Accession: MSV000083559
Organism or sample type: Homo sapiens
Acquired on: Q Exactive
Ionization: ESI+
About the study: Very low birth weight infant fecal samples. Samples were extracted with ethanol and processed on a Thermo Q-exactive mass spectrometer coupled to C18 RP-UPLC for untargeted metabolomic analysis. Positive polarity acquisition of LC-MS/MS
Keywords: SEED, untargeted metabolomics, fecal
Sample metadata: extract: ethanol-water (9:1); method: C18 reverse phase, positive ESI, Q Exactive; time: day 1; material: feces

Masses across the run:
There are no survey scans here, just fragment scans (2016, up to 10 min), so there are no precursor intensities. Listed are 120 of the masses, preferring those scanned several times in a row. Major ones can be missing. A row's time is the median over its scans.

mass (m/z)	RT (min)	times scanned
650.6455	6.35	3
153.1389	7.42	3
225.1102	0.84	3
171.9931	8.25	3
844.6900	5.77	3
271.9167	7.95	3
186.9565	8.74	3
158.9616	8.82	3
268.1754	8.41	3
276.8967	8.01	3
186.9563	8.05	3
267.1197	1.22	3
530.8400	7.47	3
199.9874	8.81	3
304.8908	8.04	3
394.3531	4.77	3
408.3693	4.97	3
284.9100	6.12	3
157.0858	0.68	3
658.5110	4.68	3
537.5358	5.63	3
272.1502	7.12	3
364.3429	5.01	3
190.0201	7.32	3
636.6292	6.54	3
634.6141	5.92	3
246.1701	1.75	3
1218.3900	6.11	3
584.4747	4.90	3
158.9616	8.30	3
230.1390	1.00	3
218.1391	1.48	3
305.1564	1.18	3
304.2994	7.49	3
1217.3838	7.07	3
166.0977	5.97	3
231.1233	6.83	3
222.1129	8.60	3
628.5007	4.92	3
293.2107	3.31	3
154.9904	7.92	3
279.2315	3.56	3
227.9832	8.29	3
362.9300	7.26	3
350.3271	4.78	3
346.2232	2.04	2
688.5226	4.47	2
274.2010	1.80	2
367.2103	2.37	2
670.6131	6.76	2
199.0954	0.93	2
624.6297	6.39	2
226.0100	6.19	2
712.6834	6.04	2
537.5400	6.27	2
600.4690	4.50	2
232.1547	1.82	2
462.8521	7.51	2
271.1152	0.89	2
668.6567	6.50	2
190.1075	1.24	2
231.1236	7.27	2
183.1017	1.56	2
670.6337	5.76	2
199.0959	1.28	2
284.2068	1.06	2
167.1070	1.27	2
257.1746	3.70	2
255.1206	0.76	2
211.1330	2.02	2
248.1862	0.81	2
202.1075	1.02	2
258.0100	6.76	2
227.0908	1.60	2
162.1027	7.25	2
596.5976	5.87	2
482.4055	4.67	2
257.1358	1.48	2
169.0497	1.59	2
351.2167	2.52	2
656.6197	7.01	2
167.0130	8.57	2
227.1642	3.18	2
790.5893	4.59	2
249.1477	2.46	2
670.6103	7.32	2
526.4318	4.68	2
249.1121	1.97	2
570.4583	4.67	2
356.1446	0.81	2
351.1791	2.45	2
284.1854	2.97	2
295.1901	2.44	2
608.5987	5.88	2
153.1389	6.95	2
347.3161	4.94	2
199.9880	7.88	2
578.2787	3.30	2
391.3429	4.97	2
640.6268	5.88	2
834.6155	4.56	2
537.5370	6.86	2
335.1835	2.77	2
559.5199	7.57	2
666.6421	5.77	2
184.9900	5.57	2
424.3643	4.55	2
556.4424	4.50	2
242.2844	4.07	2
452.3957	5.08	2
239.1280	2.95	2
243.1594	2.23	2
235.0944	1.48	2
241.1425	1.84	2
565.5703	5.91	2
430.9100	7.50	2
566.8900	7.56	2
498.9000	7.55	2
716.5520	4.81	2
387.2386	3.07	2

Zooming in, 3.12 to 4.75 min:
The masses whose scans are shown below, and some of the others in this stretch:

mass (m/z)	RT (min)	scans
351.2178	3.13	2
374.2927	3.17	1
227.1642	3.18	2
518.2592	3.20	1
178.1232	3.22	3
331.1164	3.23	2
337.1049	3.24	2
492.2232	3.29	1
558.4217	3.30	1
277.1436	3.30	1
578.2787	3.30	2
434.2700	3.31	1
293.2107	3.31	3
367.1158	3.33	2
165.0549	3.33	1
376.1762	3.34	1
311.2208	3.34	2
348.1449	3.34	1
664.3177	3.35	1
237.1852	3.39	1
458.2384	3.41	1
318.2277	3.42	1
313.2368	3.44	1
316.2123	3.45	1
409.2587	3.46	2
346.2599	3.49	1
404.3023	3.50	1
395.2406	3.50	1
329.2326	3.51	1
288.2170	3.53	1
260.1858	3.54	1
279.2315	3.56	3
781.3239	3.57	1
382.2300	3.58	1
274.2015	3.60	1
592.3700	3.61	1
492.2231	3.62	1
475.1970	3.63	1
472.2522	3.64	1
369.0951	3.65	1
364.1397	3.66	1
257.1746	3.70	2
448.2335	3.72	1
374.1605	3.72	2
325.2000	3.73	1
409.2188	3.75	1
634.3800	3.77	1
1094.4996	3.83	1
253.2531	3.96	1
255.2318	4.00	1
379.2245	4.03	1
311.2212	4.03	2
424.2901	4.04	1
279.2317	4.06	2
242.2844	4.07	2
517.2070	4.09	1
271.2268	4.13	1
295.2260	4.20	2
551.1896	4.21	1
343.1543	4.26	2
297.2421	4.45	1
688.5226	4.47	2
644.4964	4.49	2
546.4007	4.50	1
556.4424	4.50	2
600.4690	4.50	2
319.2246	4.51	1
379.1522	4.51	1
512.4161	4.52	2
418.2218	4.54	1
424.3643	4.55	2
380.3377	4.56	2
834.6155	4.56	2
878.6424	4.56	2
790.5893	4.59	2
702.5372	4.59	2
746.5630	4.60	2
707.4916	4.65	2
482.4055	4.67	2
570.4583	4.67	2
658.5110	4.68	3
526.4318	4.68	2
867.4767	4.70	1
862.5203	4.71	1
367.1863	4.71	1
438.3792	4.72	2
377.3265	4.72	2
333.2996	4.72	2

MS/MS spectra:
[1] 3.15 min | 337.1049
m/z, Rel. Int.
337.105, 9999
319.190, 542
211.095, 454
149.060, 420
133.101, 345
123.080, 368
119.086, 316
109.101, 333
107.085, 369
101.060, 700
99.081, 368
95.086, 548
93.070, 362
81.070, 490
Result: Tentatively Diethylene glycol dibenzoate, O=C(OCCOCCOC(=O)c1ccccc1)c1ccccc1 or a related isomer (C18H18O5, [M+Na]+). This ion alone may not settle the call.
Fragment ions:
- 81.070 C6H9+
- 93.070 C7H9+
- 95.086 C7H11+
- 99.081 C6H11O+
- 101.060 C5H9O2+
- 107.085 C8H11+
- 109.101 C8H13+
- 119.086 C9H11+
- 123.080 C8H11O+
- 133.101 C10H13+
- 149.060 C9H9O2+
- 337.105 C18H18NaO5+ precursor

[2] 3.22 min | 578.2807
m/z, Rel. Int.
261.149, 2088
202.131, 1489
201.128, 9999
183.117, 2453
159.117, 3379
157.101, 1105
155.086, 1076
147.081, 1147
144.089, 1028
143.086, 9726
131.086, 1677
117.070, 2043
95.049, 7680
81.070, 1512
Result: Likely formula C26H40O13 ([M+NH4]+, ion C26H44NO13+).
Fragment ions:
- 81.070 C6H9+
- 95.049 C6H7O+
- 117.070 C9H9+
- 131.086 C10H11+
- 143.086 C11H11+
- 147.081 C10H11O+
- 155.086 C12H11+
- 157.101 C12H13+
- 159.117 C12H15+
- 183.117 C14H15+
- 201.128 C14H17O+
- 261.149 C16H21O3+

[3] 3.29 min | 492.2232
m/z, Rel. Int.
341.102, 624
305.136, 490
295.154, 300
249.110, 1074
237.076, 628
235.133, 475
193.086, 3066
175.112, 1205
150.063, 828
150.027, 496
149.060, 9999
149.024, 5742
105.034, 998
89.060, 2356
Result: Likely formula C25H30O9 ([M+NH4]+, ion C25H34NO9+).
Fragment ions:
- 89.060 C4H9O2+
- 105.034 C7H5O+
- 149.024 C8H5O3+
- 149.060 C9H9O2+
- 175.112 C12H15O+
- 193.086 C11H13O3+
- 235.133 C14H19O3+
- 237.076 C12H13O5+

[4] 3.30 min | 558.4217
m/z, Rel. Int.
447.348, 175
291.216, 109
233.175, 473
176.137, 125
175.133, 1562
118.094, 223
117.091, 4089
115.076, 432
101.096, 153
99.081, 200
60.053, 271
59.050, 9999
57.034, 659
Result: Best structure, with high confidence: PPG (9), CC(O)COC(C)COC(C)COC(C)COC(C)COC(C)COC(C)COC(C)COC(C)CO (C27H56O10, [M+NH4]+). Class: Organooxygen compounds.
Fragment ions:
- 57.034 C3H5O+
- 59.050 C3H7O+
- 115.076 C6H11O2+
- 117.091 C6H13O2+
- 175.133 C9H19O3+
- 233.175 C12H25O4+
Possible structures for C27H56O10 [M+NH4]+ (probability):
- PPG (9), CC(O)COC(C)COC(C)COC(C)COC(C)COC(C)COC(C)COC(C)COC(C)CO (97%)
- not listed (3%)

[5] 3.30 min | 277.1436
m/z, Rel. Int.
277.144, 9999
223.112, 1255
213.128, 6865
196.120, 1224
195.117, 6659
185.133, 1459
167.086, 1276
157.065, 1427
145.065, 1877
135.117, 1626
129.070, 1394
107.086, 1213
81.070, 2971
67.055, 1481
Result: Composition C16H21O4+; not identified further.
Fragment ions:
- 67.055 C5H7+
- 81.070 C6H9+
- 107.086 C8H11+
- 129.070 C10H9+
- 135.117 C10H15+
- 145.065 C10H9O+
- 157.065 C11H9O+
- 167.086 C13H11+
- 185.133 C14H17+ (loss of C2H4O4)
- 195.117 C15H15+
- 213.128 C15H17O+ (loss of CH2O2 + H2O)
- 223.112 C16H15O+ (loss of 3 H2O)
- 277.144 C16H21O4+ precursor

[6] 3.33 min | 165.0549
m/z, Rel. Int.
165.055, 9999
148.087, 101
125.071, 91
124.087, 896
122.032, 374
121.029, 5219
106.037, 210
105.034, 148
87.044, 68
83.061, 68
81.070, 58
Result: Composition C9H9O3+; not identified further.
Fragment ions:
- 121.029 C7H5O2+ (loss of C2H4O)
- 165.055 C9H9O3+ precursor

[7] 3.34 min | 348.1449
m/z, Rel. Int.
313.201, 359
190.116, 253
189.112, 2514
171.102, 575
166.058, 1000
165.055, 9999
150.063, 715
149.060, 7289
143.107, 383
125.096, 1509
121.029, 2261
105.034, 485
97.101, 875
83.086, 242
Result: Likely formula C18H18O6 ([M+NH4]+, ion C18H22NO6+). Class: Benzene and substituted derivatives.
Fragment ions:
- 97.101 C7H13+
- 105.034 C7H5O+
- 121.029 C7H5O2+
- 125.096 C8H13O+
- 149.060 C9H9O2+
- 165.055 C9H9O3+
- 171.102 C9H15O3+
- 189.112 C9H17O4+
Possible structures for C18H18O6 [M+NH4]+ (probability):
- O=C(OCCOCCOC(=O)c1ccc(O)cc1)c1ccccc1 (in silico) (12%)
- O=C(OCCOCCOC(=O)c1ccccc1O)c1ccccc1 (in silico) (4%)
- O=C(OCCOCCOC(=O)c1cccc(O)c1)c1ccccc1 (in silico) (4%)
- not listed (80%)

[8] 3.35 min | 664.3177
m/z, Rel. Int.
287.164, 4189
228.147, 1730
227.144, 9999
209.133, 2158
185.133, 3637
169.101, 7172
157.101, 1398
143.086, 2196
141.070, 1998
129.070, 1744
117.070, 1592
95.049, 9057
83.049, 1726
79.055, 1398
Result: Likely formula C30H46O15 ([M+NH4]+, ion C30H50NO15+).
Fragment ions:
- 79.055 C6H7+
- 83.049 C5H7O+
- 95.049 C6H7O+
- 117.070 C9H9+
- 129.070 C10H9+
- 141.070 C11H9+
- 143.086 C11H11+
- 157.101 C12H13+
- 169.101 C13H13+
- 185.133 C14H17+
- 209.133 C16H17+
- 227.144 C16H19O+
- 287.164 C18H23O3+

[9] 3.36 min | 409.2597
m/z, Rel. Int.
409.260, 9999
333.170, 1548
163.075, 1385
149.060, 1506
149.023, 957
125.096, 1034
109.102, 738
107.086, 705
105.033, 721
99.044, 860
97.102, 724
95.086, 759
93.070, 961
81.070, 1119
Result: By mass alone: 109.102 C8H13+, 107.086 C8H11+, 97.102 C7H13+, 95.086 C7H11+, 93.070 C7H9+, 81.070 C6H9+. Formula candidates: C23H37O6+, score 0.36.

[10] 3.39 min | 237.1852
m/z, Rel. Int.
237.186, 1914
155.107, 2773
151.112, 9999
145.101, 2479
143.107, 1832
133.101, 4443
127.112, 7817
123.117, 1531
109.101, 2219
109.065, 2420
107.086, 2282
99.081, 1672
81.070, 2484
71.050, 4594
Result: Composition C15H25O2+; not identified further.
Fragment ions:
- 71.050 C4H7O+
- 81.070 C6H9+
- 99.081 C6H11O+
- 107.086 C8H11+
- 109.065 C7H9O+
- 109.101 C8H13+
- 123.117 C9H15+
- 127.112 C8H15O+
- 133.101 C10H13+
- 143.107 C8H15O2+ (loss of C7H10)
- 151.112 C10H15O+ (loss of C5H10O)
- 155.107 C9H15O2+ (loss of C6H10)
- 237.186 C15H25O2+ precursor

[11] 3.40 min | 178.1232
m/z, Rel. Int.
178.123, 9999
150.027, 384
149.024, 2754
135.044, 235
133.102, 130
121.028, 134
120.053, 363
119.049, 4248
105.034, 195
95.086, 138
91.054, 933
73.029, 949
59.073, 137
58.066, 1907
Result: Likely formula C11H16NO ([M]+, ion C11H16NO+).
Fragment ions:
- 58.066 C3H8N+
- 91.054 C7H7+ (loss of C4H9NO)
- 105.034 C7H5O+ (loss of C4H11N)
- 119.049 C8H7O+ (loss of C3H9N)
- 178.123 C11H16NO+ precursor

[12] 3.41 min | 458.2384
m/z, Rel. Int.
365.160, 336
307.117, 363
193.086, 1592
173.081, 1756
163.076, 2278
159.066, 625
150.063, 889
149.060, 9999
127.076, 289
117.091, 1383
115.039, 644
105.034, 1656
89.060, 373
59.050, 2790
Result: Likely formula C22H32O9 ([M+NH4]+, ion C22H36NO9+). Class: Benzene and substituted derivatives.
Fragment ions:
- 59.050 C3H7O+
- 105.034 C7H5O+
- 115.039 C5H7O3+
- 117.091 C6H13O2+
- 149.060 C9H9O2+
- 159.066 C7H11O4+
- 163.076 C10H11O2+
- 173.081 C8H13O4+
- 193.086 C11H13O3+

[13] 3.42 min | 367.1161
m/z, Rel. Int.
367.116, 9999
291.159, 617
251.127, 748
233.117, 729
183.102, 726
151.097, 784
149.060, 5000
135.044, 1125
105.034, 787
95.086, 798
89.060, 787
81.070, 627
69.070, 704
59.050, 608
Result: Ion formula probably C19H20NaO6+. A better scan would help confirm this.
Fragment ions:
- 59.050 C3H7O+
- 69.070 C5H9+
- 81.070 C6H9+
- 89.060 C4H9O2+
- 95.086 C7H11+
- 105.034 C7H5O+
- 135.044 C8H7O2+
- 149.060 C9H9O2+
- 183.102 C10H15O3+
- 233.117 C14H17O3+
- 367.116 C19H20NaO6+ precursor

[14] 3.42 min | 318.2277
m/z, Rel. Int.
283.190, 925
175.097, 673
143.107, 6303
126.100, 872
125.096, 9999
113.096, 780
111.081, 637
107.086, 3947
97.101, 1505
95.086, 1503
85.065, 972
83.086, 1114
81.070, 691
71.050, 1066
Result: Likely formula C16H28O5 ([M+NH4]+, ion C16H32NO5+).
Fragment ions:
- 71.050 C4H7O+
- 81.070 C6H9+
- 83.086 C6H11+
- 85.065 C5H9O+
- 95.086 C7H11+
- 97.101 C7H13+
- 107.086 C8H11+
- 111.081 C7H11O+
- 113.096 C7H13O+
- 125.096 C8H13O+
- 143.107 C8H15O2+
- 175.097 C8H15O4+
- 283.190 C16H27O4+ (loss of H2O + NH3)

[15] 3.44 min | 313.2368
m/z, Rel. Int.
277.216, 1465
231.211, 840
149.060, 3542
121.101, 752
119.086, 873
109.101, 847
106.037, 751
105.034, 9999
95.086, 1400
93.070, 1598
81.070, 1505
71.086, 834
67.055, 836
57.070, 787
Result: Likely formula C18H32O4 ([M+H]+, ion C18H33O4+).
Fragment ions:
- 57.070 C4H9+
- 67.055 C5H7+
- 71.086 C5H11+
- 81.070 C6H9+
- 93.070 C7H9+
- 95.086 C7H11+
- 105.034 C7H5O+
- 109.101 C8H13+
- 119.086 C9H11+
- 121.101 C9H13+
- 149.060 C9H9O2+
- 231.211 C17H27+
- 277.216 C18H29O2+ (loss of 2 H2O)

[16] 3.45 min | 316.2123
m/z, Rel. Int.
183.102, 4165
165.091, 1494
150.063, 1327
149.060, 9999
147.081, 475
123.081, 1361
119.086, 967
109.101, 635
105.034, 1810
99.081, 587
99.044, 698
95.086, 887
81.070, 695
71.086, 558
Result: Likely formula C16H26O5 ([M+NH4]+, ion C16H30NO5+).
Fragment ions:
- 71.086 C5H11+
- 81.070 C6H9+
- 95.086 C7H11+
- 99.044 C5H7O2+
- 99.081 C6H11O+
- 105.034 C7H5O+
- 109.101 C8H13+
- 119.086 C9H11+
- 123.081 C8H11O+
- 147.081 C10H11O+
- 149.060 C9H9O2+
- 165.091 C10H13O2+
- 183.102 C10H15O3+

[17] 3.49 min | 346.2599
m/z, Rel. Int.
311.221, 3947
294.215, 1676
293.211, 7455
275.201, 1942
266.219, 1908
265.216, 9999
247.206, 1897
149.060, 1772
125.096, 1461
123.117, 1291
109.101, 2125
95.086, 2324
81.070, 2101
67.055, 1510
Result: Likely formula C18H32O5 ([M+NH4]+, ion C18H36NO5+).
Fragment ions:
- 67.055 C5H7+
- 81.070 C6H9+
- 95.086 C7H11+
- 109.101 C8H13+
- 123.117 C9H15+
- 125.096 C8H13O+
- 149.060 C9H9O2+
- 247.206 C17H27O+
- 265.216 C17H29O2+
- 275.201 C18H27O2+
- 293.211 C18H29O3+ (loss of 2 H2O + NH3)
- 311.221 C18H31O4+ (loss of H2O + NH3)

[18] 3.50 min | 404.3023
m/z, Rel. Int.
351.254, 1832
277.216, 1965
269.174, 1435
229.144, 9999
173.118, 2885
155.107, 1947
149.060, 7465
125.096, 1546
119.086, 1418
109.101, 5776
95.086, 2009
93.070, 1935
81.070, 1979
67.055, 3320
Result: Likely formula C21H38O6 ([M+NH4]+, ion C21H42NO6+).
Fragment ions:
- 67.055 C5H7+
- 81.070 C6H9+
- 93.070 C7H9+
- 95.086 C7H11+
- 109.101 C8H13+
- 119.086 C9H11+
- 125.096 C8H13O+
- 149.060 C9H9O2+
- 155.107 C9H15O2+
- 173.118 C9H17O3+
- 229.144 C12H21O4+
- 277.216 C18H29O2+
- 351.254 C21H35O4+ (loss of 2 H2O + NH3)

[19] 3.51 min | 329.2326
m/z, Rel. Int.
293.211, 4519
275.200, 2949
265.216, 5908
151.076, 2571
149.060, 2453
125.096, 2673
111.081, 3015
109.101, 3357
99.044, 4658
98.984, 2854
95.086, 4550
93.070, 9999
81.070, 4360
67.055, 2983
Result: Appears at about the same time as scan 17, and the two masses fit one molecule, C18H32O5, as [M+NH4]+ there and [M+H]+ here. That would make the ion C18H33O5+.
Fragment ions:
- 67.055 C5H7+
- 81.070 C6H9+
- 93.070 C7H9+
- 95.086 C7H11+
- 99.044 C5H7O2+
- 109.101 C8H13+
- 111.081 C7H11O+
- 125.096 C8H13O+
- 149.060 C9H9O2+
- 151.076 C9H11O2+
- 265.216 C17H29O2+ (loss of CH2O2 + H2O)
- 275.200 C18H27O2+ (loss of 3 H2O)
- 293.211 C18H29O3+ (loss of 2 H2O)

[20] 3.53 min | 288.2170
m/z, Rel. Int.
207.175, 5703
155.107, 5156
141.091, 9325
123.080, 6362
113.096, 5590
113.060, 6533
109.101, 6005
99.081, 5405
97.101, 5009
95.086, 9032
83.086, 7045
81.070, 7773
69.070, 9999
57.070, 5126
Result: Ion formula probably C15H30NO4+.
Fragment ions:
- 57.070 C4H9+
- 69.070 C5H9+
- 81.070 C6H9+
- 83.086 C6H11+
- 95.086 C7H11+
- 97.101 C7H13+
- 99.081 C6H11O+
- 109.101 C8H13+
- 113.060 C6H9O2+
- 113.096 C7H13O+
- 123.080 C8H11O+
- 141.091 C8H13O2+
- 155.107 C9H15O2+
- 207.175 C14H23O+

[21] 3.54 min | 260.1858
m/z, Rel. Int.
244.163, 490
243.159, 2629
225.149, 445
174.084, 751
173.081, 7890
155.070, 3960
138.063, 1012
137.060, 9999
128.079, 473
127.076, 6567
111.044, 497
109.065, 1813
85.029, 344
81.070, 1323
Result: Likely formula C13H22O4 ([M+NH4]+, ion C13H26NO4+).
Fragment ions:
- 81.070 C6H9+
- 109.065 C7H9O+
- 111.044 C6H7O2+
- 127.076 C7H11O2+
- 137.060 C8H9O2+
- 173.081 C8H13O4+ (loss of C5H13N)
- 225.149 C13H21O3+ (loss of H2O + NH3)
- 243.159 C13H23O4+ (loss of NH3)

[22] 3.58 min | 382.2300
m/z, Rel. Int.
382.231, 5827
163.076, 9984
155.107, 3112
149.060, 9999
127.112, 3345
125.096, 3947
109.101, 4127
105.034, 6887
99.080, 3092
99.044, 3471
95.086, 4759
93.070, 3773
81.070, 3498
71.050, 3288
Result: By mass alone: 109.101 C8H13+, 95.086 C7H11+, 93.070 C7H9+, 81.070 C6H9+.

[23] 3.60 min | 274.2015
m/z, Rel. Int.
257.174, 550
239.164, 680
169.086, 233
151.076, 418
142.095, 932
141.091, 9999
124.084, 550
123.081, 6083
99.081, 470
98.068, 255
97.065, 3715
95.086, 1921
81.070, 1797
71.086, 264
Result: Likely formula C14H24O4 ([M+NH4]+, ion C14H28NO4+).
Fragment ions:
- 81.070 C6H9+
- 95.086 C7H11+
- 97.065 C6H9O+
- 99.081 C6H11O+
- 123.081 C8H11O+
- 141.091 C8H13O2+
- 239.164 C14H23O3+ (loss of H2O + NH3)
- 257.174 C14H25O4+ (loss of NH3)

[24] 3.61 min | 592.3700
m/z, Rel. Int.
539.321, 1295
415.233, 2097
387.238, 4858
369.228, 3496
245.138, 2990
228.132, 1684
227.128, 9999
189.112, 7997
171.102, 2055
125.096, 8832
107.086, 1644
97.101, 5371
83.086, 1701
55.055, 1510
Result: Likely formula C29H50O11 ([M+NH4]+, ion C29H54NO11+).
Fragment ions:
- 55.055 C4H7+
- 83.086 C6H11+
- 97.101 C7H13+
- 107.086 C8H11+
- 125.096 C8H13O+
- 171.102 C9H15O3+
- 189.112 C9H17O4+
- 227.128 C12H19O4+
- 245.138 C12H21O5+
- 369.228 C20H33O6+
- 387.238 C20H35O7+
- 415.233 C21H35O8+
- 539.321 C29H47O9+ (loss of 2 H2O + NH3)

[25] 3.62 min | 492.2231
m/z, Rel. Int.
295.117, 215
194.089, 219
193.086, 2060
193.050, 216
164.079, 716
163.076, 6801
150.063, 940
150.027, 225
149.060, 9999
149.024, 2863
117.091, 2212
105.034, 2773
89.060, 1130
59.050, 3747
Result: Likely formula C25H30O9 ([M+NH4]+, ion C25H34NO9+). Class: Benzene and substituted derivatives.
Fragment ions:
- 59.050 C3H7O+
- 89.060 C4H9O2+
- 105.034 C7H5O+
- 117.091 C6H13O2+
- 149.024 C8H5O3+
- 149.060 C9H9O2+
- 163.076 C10H11O2+
- 193.086 C11H13O3+

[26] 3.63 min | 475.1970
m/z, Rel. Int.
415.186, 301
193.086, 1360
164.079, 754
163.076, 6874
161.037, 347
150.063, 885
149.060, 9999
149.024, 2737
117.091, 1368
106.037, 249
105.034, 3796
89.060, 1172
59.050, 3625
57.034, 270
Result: Elutes with scan 25, and the two masses fit one molecule, C25H30O9, as [M+NH4]+ there and [M+H]+ here. Tentatively O=C(OCCOCCOCCOCCOCCOC(=O)c1ccccc1)C(=O)c1ccccc1 or a related isomer (C25H30O9, [M+H]+).
Fragment ions:
- 59.050 C3H7O+
- 89.060 C4H9O2+
- 105.034 C7H5O+
- 117.091 C6H13O2+
- 149.024 C8H5O3+
- 149.060 C9H9O2+
- 163.076 C10H11O2+
- 193.086 C11H13O3+
Possible structures for C25H30O9 [M+H]+ (probability):
- O=C(OCCOCCOCCOCCOCCOC(=O)c1ccccc1)C(=O)c1ccccc1 (16%)
- not listed (84%)

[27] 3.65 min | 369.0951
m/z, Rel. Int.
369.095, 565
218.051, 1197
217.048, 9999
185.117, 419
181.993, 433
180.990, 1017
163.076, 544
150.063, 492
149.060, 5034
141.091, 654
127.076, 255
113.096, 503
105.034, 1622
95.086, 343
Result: Likely formula C18H18O7 ([M+Na]+, ion C18H18NaO7+). This ion alone may not settle the call.
Fragment ions:
- 105.034 C7H5O+
- 113.096 C7H13O+
- 141.091 C8H13O2+
- 149.060 C9H9O2+
- 163.076 C10H11O2+
- 217.048 C10H10NaO4+
- 369.095 C18H18NaO7+ precursor

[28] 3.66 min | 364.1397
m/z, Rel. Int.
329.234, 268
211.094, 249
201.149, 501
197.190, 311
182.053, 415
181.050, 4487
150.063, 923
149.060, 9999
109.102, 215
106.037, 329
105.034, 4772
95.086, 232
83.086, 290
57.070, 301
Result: Appears at about the same time as scan 27, and together they fit one molecule, C18H18O7, as [M+Na]+ there and [M+NH4]+ here. That would make the ion C18H22NO7+.
Fragment ions:
- 105.034 C7H5O+
- 149.060 C9H9O2+
- 181.050 C9H9O4+

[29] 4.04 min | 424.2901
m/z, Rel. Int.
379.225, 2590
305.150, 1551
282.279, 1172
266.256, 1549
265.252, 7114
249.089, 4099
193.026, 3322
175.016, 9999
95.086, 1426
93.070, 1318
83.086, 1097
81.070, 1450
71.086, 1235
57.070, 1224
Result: By mass alone: 95.086 C7H11+, 93.070 C7H9+, 83.086 C6H11+, 81.070 C6H9+, 71.086 C5H11+, 57.070 C4H9+.

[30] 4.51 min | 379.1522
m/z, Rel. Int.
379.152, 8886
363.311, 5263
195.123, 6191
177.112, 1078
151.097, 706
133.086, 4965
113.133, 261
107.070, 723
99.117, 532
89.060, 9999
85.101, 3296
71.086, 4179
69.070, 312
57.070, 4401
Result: Likely formula C21H24O5 ([M+Na]+, ion C21H24NaO5+). Class: Benzene and substituted derivatives. This ion alone may not settle the call.
Fragment ions:
- 57.070 C4H9+
- 71.086 C5H11+
- 85.101 C6H13+
- 99.117 C7H15+
- 107.070 C4H11O3+
- 151.097 C6H15O4+
- 379.152 C21H24NaO5+ precursor

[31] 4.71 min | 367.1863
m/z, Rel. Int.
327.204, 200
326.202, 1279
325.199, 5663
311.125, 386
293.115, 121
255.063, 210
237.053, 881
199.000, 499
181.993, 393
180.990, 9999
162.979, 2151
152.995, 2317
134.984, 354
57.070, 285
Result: Ion formula probably C16H32O7P+.
Fragment ions:
- 152.995 C3H6O5P+
- 162.979 C4H4O5P+
- 180.990 C4H6O6P+
- 199.000 C4H8O7P+
- 237.053 C8H14O6P+

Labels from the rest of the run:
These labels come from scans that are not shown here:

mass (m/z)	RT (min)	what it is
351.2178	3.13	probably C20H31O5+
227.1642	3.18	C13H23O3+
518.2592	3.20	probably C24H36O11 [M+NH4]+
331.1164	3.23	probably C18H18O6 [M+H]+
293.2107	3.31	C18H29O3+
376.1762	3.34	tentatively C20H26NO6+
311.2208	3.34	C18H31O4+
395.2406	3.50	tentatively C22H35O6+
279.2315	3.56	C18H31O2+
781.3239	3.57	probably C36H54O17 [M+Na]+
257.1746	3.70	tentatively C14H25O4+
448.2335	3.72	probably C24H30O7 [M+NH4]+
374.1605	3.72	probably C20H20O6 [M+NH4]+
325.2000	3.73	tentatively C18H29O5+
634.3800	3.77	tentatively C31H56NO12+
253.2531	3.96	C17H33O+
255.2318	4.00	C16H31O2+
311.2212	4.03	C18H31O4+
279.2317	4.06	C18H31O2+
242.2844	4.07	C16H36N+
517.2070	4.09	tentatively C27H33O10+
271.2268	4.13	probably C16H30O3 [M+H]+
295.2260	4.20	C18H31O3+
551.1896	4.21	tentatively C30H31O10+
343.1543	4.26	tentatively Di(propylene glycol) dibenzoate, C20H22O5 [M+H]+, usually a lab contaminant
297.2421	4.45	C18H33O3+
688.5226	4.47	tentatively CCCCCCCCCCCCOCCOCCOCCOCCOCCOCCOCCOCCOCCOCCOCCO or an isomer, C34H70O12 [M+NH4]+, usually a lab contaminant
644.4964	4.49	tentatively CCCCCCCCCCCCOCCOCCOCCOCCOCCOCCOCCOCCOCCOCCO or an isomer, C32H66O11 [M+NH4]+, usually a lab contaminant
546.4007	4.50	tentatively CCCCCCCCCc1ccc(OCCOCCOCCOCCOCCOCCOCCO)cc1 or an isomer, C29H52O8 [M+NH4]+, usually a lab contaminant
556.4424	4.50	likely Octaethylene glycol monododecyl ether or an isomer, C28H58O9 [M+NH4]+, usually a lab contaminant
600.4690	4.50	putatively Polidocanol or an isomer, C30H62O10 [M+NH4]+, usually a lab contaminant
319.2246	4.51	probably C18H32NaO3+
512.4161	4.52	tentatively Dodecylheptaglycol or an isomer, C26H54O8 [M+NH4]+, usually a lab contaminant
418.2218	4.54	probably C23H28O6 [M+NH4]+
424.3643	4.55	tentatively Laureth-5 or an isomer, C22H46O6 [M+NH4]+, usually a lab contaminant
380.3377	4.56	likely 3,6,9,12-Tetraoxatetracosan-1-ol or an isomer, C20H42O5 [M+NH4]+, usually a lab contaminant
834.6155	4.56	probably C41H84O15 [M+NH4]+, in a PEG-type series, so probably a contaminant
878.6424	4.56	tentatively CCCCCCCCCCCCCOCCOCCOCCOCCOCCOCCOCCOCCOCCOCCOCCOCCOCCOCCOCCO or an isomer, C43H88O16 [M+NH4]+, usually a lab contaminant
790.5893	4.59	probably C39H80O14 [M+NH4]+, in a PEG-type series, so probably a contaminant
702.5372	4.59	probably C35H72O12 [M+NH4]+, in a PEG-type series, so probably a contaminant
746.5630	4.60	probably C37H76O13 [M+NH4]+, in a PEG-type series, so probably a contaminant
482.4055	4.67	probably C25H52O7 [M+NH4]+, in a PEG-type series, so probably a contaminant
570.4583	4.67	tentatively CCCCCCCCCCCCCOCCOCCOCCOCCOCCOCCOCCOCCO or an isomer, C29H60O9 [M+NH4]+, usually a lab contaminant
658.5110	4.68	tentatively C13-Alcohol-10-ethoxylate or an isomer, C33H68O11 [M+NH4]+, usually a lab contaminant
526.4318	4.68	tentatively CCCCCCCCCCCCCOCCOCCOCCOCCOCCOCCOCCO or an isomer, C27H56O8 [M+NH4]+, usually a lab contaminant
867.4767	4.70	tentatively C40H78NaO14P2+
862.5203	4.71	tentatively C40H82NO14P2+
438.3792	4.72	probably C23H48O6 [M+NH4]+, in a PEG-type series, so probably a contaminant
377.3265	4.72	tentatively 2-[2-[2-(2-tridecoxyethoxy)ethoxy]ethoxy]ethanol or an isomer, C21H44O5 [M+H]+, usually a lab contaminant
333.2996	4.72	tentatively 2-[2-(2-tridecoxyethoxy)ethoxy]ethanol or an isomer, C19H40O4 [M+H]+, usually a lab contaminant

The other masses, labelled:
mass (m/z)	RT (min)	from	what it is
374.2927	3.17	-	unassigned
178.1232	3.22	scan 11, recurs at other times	probably C11H16NO [M]+ (perhaps background, or a peak's tail)
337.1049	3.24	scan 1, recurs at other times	tentatively Diethylene glycol dibenzoate or an isomer, C18H18O5 [M+Na]+, usually a lab contaminant (perhaps background, or a peak's tail)
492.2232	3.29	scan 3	probably C25H30O9 [M+NH4]+
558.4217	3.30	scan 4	PPG (9), C27H56O10 [M+NH4]+, usually a lab contaminant
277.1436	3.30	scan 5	C16H21O4+
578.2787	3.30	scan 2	probably C26H40O13 [M+NH4]+
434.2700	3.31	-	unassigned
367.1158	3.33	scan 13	tentatively C19H20NaO6+
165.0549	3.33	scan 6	C9H9O3+
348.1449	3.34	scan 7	probably C18H18O6 [M+NH4]+
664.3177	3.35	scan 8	probably C30H46O15 [M+NH4]+
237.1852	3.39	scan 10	C15H25O2+
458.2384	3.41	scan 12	probably C22H32O9 [M+NH4]+
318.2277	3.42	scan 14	probably C16H28O5 [M+NH4]+
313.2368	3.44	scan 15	probably C18H32O4 [M+H]+
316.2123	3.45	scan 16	probably C16H26O5 [M+NH4]+
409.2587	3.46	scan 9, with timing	probably [M+Na]+ of the molecule that gives 404.3023 (C21H38O6)
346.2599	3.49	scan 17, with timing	probably [M+NH4]+ of the molecule that gives 329.2326 (C18H32O5)
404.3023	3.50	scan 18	probably C21H38O6 [M+NH4]+
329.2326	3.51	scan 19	probably C18H32O5 [M+H]+
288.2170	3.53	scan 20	tentatively C15H30NO4+
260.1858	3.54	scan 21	probably C13H22O4 [M+NH4]+
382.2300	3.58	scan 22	unassigned
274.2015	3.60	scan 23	probably C14H24O4 [M+NH4]+
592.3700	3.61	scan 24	probably C29H50O11 [M+NH4]+
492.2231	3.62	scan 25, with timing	probably [M+NH4]+ of the molecule that gives 475.1970 (C25H30O9), usually a lab contaminant
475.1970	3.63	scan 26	tentatively O=C(OCCOCCOCCOCCOCCOC(=O)c1ccccc1)C(=O)c1ccccc1 or an isomer, C25H30O9 [M+H]+, usually a lab contaminant
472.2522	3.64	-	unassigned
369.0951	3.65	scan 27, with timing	probably [M+Na]+ of the molecule that gives 364.1397 (C18H18O7)
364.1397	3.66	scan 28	probably C18H18O7 [M+NH4]+
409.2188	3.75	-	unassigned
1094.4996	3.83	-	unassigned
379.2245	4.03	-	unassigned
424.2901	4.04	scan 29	unassigned
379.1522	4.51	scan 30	probably C21H24O5 [M+Na]+
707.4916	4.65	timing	probably [M+Na]+ of the molecule that gives 702.5372 (C35H72O12), in a PEG-type series, so probably a contaminant
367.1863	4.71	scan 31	tentatively C16H32O7P+

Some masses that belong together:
- At 3.50 min, 2 masses probably come from one molecule, C21H38O6: 404.3023 [M+NH4]+ and 409.2587 [M+Na]+.
- At 3.51 min, 2 masses probably come from one molecule, C18H32O5: 329.2326 [M+H]+ and 346.2599 [M+NH4]+.
- At 3.63 min, 2 masses probably come from one molecule, tentatively O=C(OCCOCCOCCOCCOCCOC(=O)c1ccccc1)C(=O)c1ccccc1 or an isomer (C25H30O9), usually a lab contaminant: 475.1970 [M+H]+ and 492.2231 [M+NH4]+.
- At 3.66 min, 2 masses probably come from one molecule, C18H18O7: 364.1397 [M+NH4]+ and 369.0951 [M+Na]+.
- At 4.59 min, 2 masses probably come from one molecule, C35H72O12, in a PEG-type series, so probably a contaminant: 702.5372 [M+NH4]+ and 707.4916 [M+Na]+.